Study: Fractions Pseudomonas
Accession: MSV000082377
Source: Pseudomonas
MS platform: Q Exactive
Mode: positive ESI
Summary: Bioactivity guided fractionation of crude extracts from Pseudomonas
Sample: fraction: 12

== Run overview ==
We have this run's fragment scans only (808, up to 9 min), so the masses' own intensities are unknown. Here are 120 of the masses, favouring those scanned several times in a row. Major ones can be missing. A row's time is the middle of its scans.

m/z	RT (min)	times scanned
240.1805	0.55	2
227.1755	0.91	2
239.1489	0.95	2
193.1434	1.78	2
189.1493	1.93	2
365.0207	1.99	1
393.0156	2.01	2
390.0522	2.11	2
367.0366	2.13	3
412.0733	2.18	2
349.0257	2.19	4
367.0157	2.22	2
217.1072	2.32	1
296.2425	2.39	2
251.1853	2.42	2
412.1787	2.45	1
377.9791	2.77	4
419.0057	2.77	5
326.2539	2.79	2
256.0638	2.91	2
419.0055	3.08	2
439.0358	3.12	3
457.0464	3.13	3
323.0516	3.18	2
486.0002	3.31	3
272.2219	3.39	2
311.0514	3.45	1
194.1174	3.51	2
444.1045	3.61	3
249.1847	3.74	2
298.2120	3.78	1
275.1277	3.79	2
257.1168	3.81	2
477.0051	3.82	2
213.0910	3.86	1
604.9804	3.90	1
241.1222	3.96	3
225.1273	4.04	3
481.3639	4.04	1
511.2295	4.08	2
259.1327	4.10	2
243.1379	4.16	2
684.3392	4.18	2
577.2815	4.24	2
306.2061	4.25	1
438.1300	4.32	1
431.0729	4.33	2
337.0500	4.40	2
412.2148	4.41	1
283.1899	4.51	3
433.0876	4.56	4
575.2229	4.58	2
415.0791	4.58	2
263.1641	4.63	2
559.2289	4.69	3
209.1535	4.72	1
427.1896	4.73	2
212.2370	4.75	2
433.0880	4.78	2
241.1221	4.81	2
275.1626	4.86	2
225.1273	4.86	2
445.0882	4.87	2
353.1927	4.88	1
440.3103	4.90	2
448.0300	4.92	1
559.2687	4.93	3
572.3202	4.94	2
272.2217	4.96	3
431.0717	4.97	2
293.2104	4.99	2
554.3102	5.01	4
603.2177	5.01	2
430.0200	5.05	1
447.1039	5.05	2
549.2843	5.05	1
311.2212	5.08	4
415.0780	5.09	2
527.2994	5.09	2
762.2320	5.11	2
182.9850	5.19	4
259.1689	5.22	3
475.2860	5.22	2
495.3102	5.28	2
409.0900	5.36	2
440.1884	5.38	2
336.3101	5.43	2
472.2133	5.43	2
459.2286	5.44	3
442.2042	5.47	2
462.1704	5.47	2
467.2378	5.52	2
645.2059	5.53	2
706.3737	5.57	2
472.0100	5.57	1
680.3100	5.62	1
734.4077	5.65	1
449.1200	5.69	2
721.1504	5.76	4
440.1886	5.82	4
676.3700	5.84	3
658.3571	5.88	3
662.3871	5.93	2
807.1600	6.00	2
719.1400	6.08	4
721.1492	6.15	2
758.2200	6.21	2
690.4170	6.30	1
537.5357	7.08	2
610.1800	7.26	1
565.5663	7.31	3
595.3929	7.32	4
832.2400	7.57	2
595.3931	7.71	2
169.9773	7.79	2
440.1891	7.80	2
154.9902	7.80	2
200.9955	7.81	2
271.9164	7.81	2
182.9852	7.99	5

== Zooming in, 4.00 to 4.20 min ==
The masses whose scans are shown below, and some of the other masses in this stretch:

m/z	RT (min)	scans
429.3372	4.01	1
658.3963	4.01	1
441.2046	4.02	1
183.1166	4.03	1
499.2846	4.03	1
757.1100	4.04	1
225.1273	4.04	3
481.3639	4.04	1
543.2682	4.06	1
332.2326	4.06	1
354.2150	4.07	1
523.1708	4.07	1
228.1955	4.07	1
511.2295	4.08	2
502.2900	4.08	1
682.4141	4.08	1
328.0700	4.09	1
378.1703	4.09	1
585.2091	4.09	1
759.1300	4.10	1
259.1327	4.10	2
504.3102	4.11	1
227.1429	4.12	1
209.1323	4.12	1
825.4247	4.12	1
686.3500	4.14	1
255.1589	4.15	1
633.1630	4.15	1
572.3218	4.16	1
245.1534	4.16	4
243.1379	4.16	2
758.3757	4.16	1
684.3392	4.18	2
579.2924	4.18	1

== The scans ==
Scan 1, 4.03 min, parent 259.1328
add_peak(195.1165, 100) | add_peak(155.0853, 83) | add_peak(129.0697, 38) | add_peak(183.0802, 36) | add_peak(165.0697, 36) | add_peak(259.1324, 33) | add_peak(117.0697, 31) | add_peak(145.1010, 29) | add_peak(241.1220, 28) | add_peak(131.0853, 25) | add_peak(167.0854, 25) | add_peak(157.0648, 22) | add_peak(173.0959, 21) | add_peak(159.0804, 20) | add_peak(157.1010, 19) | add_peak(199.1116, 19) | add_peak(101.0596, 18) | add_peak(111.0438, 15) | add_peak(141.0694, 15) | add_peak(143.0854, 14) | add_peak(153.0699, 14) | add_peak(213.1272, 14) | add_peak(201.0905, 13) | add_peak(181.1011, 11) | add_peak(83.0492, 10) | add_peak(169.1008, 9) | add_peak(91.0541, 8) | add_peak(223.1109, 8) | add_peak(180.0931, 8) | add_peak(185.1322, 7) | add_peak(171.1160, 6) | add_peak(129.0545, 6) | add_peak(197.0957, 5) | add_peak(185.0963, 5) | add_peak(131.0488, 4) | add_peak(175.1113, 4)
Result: Composition C16H19O3+; not identified further. Confidence 1.00.
Annotated peaks: 83.0492 C5H7O+; 91.0541 C7H7+; 101.0596 C5H9O2+; 111.0438 C6H7O2+; 117.0697 C9H9+; 129.0545 C6H9O3+; 129.0697 C10H9+; 131.0488 C9H7O+; 131.0853 C10H11+; 141.0694 C11H9+; 143.0854 C11H11+; 145.1010 C11H13+; 153.0699 C12H9+; 155.0853 C12H11+; 157.0648 C11H9O+; 157.1010 C12H13+; 159.0804 C11H11O+; 165.0697 C13H9+; 167.0854 C13H11+; 169.1008 C13H13+; 171.1160 C13H15+; 173.0959 C12H13O+; 175.1113 C12H15O+; 181.1011 C14H13+; 183.0802 C13H11O+; 185.0963 C13H13O+; 185.1322 C14H17+; 195.1165 C15H15+; 197.0957 C14H13O+; 199.1116 C14H15O+; 201.0905 C13H13O2+; 213.1272 C15H17O+; 223.1109 C16H15O+; 241.1220 C16H17O2+; 259.1324 C16H19O3+ precursor

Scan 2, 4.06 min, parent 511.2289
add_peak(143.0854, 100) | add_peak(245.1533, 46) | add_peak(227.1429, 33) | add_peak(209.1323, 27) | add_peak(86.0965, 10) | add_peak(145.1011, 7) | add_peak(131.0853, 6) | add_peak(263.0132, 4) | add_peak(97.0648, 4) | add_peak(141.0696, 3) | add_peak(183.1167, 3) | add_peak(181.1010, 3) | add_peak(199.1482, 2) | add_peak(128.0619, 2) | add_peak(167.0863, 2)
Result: By mass alone: 145.1011 C11H13+, 143.0854 C11H11+, 131.0853 C10H11+, 86.0965 C5H12N+. Ranked ion formulas (unconfirmed): C24H35N2O10+, score 0.48; C25H39N2O5S2+, score 0.11. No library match.

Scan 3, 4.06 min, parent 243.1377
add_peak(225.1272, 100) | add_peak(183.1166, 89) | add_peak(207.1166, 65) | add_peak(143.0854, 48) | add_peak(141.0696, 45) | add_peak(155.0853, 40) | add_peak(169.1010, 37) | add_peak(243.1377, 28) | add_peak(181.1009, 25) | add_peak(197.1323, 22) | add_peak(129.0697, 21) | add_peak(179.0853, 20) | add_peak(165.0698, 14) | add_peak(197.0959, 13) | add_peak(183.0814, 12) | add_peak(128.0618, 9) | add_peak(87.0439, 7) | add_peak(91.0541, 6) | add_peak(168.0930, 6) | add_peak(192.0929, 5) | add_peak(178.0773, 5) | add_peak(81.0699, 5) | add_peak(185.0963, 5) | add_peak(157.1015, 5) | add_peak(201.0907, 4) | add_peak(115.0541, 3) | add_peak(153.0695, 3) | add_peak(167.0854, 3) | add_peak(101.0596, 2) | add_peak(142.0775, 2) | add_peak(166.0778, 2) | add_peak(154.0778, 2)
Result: Composition C16H19O2+; not identified further. Confidence 1.00.
Annotated peaks: 81.0699 C6H9+; 87.0439 C4H7O2+; 91.0541 C7H7+; 129.0697 C10H9+; 141.0696 C11H9+; 143.0854 C11H11+; 155.0853 C12H11+; 157.1015 C12H13+; 165.0698 C13H9+; 169.1010 C13H13+; 179.0853 C14H11+; 181.1009 C14H13+; 183.1166 C14H15+; 185.0963 C13H13O+; 197.0959 C14H13O+; 197.1323 C15H17+; 201.0907 C13H13O2+; 207.1166 C16H15+; 225.1272 C16H17O+; 243.1377 C16H19O2+ precursor

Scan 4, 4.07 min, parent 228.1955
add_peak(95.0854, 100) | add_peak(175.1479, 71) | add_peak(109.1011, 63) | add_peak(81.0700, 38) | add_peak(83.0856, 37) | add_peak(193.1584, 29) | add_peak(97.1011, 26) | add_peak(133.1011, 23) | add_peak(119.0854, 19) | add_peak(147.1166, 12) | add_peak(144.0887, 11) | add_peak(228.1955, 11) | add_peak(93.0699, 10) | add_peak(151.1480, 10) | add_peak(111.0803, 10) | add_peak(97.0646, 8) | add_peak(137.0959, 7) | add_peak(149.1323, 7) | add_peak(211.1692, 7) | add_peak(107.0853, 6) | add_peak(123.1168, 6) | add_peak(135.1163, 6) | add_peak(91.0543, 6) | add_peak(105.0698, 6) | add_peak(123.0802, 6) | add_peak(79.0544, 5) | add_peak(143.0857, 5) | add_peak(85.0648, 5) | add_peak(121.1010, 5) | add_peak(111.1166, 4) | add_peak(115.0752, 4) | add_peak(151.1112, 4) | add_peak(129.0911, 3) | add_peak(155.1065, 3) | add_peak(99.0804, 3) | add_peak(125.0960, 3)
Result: Composition C13H26NO2+; not identified further. Confidence 1.00. Class: Fatty Acyls.
Annotated peaks: 79.0544 C6H7+; 81.0700 C6H9+; 83.0856 C6H11+; 85.0648 C5H9O+; 91.0543 C7H7+; 93.0699 C7H9+; 95.0854 C7H11+; 97.0646 C6H9O+; 97.1011 C7H13+; 105.0698 C8H9+; 107.0853 C8H11+; 109.1011 C8H13+; 111.0803 C7H11O+; 119.0854 C9H11+; 121.1010 C9H13+; 123.0802 C8H11O+; 123.1168 C9H15+; 133.1011 C10H13+; 135.1163 C10H15+; 147.1166 C11H15+; 149.1323 C11H17+; 151.1480 C11H19+; 175.1479 C13H19+; 193.1584 C13H21O+; 211.1692 C13H23O2+; 228.1955 C13H26NO2+ precursor

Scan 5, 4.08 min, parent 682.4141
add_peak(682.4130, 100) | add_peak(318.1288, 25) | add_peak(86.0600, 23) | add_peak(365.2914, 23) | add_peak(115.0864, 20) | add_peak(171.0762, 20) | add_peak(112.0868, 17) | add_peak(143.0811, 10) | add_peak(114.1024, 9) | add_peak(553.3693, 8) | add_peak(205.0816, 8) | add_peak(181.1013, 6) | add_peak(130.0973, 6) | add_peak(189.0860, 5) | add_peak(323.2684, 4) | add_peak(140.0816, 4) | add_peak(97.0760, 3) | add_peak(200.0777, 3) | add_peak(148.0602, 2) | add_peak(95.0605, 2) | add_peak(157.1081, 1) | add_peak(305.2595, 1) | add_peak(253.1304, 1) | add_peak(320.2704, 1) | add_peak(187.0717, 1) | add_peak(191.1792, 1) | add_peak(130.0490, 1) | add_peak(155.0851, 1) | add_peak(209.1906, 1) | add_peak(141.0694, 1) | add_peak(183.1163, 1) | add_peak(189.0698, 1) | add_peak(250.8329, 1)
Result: Losses from the precursor: C5H7NO3 to 553.3693. By mass alone: 171.0762 C7H11N2O3+, 157.1081 C6H13N4O+, 143.0811 C6H11N2O2+, 140.0816 C6H10N3O+, 130.0973 C5H12N3O+, 115.0864 C5H11N2O+, 114.1024 C5H12N3+, 112.0868 C5H10N3+, 97.0760 C5H9N2+, 95.0605 C5H7N2+, 86.0600 C4H8NO+. No formula scored well. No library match.

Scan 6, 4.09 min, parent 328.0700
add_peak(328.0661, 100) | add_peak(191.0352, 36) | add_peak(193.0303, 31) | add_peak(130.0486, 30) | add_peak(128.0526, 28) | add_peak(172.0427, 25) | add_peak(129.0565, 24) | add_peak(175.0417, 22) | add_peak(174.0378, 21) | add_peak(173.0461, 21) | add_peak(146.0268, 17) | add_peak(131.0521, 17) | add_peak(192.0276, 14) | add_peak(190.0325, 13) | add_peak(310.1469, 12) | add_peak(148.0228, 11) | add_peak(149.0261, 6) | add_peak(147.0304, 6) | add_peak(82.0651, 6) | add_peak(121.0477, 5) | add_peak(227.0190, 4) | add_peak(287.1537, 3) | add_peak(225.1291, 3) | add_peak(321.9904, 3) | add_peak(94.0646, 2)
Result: By mass alone: 94.0646 C6H8N+, 82.0651 C5H8N+. No formula scored well. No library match.

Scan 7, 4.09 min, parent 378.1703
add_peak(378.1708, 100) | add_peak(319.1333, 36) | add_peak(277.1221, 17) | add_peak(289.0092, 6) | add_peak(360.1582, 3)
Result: Ion formula probably C23H24NO4+. Confidence 0.59.
Annotated peaks: 277.1221 C19H17O2+; 319.1333 C21H19O3+; 360.1582 C23H22NO3+; 378.1708 C23H24NO4+ precursor

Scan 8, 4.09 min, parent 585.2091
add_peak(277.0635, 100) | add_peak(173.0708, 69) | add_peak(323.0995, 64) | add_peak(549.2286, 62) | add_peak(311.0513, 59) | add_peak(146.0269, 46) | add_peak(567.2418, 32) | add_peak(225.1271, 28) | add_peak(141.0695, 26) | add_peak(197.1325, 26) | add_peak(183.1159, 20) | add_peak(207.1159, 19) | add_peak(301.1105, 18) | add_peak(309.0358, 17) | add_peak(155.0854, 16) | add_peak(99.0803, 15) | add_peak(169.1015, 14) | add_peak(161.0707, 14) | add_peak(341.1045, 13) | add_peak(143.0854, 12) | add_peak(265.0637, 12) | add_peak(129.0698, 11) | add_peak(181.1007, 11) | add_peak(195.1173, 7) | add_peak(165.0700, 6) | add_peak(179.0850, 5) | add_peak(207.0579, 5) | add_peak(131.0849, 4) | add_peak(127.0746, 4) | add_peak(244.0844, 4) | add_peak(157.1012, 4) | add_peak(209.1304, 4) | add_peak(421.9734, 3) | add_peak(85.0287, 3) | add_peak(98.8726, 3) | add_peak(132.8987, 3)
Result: By mass alone: 169.1015 C13H13+, 155.0854 C12H11+, 143.0854 C11H11+, 141.0695 C11H9+, 129.0698 C10H9+. No formula scored well. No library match.

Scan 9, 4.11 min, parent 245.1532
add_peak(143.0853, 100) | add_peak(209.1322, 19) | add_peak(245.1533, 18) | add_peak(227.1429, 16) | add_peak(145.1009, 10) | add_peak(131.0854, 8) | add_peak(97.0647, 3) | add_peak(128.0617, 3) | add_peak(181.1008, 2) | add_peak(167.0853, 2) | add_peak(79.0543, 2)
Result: Composition C16H21O2+; not identified further. Confidence 1.00.
Annotated peaks: 131.0854 C10H11+; 143.0853 C11H11+; 145.1009 C11H13+; 209.1322 C16H17+; 227.1429 C16H19O+; 245.1533 C16H21O2+ precursor

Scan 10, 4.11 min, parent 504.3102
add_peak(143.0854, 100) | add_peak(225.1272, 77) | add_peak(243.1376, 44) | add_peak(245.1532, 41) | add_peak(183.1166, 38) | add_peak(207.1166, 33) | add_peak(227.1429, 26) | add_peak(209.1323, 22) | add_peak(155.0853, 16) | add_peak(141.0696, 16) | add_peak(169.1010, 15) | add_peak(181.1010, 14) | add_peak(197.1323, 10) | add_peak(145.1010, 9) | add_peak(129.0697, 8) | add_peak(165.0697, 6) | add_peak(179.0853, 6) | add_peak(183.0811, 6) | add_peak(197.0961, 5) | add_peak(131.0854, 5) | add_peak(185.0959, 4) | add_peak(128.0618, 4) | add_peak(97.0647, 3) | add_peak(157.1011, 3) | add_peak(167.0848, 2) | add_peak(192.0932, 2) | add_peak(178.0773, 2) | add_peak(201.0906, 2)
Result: Ion formula probably C32H42NO4+. Confidence 0.77.
Annotated peaks: 129.0697 C10H9+; 131.0854 C10H11+; 141.0696 C11H9+; 143.0854 C11H11+; 145.1010 C11H13+; 155.0853 C12H11+; 165.0697 C13H9+; 169.1010 C13H13+; 179.0853 C14H11+; 181.1010 C14H13+; 183.0811 C13H11O+; 183.1166 C14H15+; 197.0961 C14H13O+; 197.1323 C15H17+; 207.1166 C16H15+; 209.1323 C16H17+; 225.1272 C16H17O+; 227.1429 C16H19O+; 243.1376 C16H19O2+; 245.1532 C16H21O2+

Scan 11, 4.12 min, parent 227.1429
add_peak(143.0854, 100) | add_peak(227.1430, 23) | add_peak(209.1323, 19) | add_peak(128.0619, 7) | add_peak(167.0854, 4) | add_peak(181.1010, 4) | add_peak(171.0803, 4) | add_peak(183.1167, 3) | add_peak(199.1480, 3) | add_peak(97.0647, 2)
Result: Composition C16H19O+; not identified further. Confidence 1.00.
Annotated peaks: 143.0854 C11H11+; 209.1323 C16H17+; 227.1430 C16H19O+ precursor

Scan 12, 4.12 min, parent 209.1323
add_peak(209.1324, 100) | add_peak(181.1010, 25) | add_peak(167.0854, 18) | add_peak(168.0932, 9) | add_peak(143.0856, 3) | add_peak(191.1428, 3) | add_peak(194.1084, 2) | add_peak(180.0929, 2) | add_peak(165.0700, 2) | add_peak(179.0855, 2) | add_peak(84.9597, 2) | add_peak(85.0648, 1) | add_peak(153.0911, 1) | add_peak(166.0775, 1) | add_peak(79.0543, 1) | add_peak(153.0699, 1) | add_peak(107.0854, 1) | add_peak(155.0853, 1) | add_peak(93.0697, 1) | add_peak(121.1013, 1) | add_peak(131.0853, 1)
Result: Composition C16H17+; not identified further. Confidence 0.99.
Annotated peaks: 79.0543 C6H7+; 93.0697 C7H9+; 107.0854 C8H11+; 143.0856 C11H11+; 153.0699 C12H9+; 155.0853 C12H11+; 165.0700 C13H9+; 167.0854 C13H11+; 168.0932 C13H12+•; 179.0855 C14H11+; 181.1010 C14H13+; 209.1324 C16H17+ precursor

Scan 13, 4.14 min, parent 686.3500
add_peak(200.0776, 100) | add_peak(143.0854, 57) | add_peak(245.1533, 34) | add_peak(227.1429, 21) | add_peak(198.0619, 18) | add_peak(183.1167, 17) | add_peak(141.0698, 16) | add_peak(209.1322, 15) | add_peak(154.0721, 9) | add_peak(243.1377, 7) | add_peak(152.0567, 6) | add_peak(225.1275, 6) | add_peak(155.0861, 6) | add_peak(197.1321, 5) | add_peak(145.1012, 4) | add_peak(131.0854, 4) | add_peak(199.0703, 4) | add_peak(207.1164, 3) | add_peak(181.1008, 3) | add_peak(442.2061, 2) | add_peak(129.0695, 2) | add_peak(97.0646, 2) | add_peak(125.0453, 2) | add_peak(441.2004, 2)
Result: Ion formula probably C38H48N5O7+. Confidence 0.51.
Annotated peaks: 141.0698 C11H9+; 143.0854 C11H11+; 145.1012 C11H13+; 152.0567 C5H6N5O+; 154.0721 C5H8N5O+; 155.0861 C12H11+; 183.1167 C14H15+; 197.1321 C15H17+; 198.0619 C6H8N5O3+; 200.0776 C6H10N5O3+; 209.1322 C16H17+; 225.1275 C16H17O+; 227.1429 C16H19O+; 243.1377 C16H19O2+; 245.1533 C16H21O2+

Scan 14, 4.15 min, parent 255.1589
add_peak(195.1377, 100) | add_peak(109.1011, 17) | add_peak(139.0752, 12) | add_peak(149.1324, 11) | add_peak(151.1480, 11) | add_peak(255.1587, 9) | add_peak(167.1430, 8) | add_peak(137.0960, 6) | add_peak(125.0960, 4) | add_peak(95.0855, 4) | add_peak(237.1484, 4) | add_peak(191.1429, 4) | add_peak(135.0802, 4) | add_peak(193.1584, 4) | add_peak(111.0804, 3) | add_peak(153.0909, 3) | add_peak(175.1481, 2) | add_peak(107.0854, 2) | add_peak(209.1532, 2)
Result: Composition C14H23O4+; not identified further. Confidence 0.99.
Annotated peaks: 95.0855 C7H11+; 109.1011 C8H13+; 125.0960 C8H13O+; 137.0960 C9H13O+; 139.0752 C8H11O2+; 149.1324 C11H17+; 151.1480 C11H19+; 167.1430 C11H19O+; 195.1377 C12H19O2+; 237.1484 C14H21O3+; 255.1587 C14H23O4+ precursor

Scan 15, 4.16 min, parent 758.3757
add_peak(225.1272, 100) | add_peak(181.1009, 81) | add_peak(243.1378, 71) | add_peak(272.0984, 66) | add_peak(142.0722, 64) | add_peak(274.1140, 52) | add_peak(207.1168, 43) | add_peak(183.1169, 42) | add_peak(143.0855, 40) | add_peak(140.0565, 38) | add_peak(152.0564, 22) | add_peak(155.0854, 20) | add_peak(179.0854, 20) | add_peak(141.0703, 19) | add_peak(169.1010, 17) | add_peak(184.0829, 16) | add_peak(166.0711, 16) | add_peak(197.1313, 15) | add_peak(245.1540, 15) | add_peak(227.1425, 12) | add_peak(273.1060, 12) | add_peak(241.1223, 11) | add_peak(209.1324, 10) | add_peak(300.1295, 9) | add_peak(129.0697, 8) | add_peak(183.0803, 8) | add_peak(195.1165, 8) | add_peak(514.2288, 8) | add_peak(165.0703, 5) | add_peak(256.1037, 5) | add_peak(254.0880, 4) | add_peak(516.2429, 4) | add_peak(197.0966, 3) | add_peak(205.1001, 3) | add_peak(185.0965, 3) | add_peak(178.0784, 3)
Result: By mass alone: 169.1010 C13H13+, 155.0854 C12H11+, 143.0855 C11H11+, 141.0703 C11H9+, 129.0697 C10H9+. No formula scored well. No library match.

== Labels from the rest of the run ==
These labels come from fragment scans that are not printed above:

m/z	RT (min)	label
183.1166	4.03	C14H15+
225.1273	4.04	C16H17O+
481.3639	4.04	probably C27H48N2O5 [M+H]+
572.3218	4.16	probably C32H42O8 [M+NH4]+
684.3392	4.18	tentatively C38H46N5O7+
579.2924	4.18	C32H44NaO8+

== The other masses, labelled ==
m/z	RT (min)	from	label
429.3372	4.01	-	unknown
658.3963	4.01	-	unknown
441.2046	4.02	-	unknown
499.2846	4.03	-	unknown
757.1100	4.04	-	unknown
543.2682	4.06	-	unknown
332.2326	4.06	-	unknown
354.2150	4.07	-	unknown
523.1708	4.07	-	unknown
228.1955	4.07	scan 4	C13H26NO2+
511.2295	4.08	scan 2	unknown
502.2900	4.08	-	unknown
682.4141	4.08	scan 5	unknown
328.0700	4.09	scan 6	unknown
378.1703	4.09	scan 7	tentatively C23H24NO4+
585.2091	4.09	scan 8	unknown
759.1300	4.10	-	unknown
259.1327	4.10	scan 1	C16H19O3+
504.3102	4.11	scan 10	tentatively C32H42NO4+
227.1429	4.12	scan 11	C16H19O+
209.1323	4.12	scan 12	C16H17+
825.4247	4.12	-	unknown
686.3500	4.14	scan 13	tentatively C38H48N5O7+
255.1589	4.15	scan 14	C14H23O4+
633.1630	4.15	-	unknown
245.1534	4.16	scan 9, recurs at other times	C16H21O2+ (perhaps background, or a peak's tail)
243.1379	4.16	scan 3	C16H19O2+
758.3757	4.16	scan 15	unknown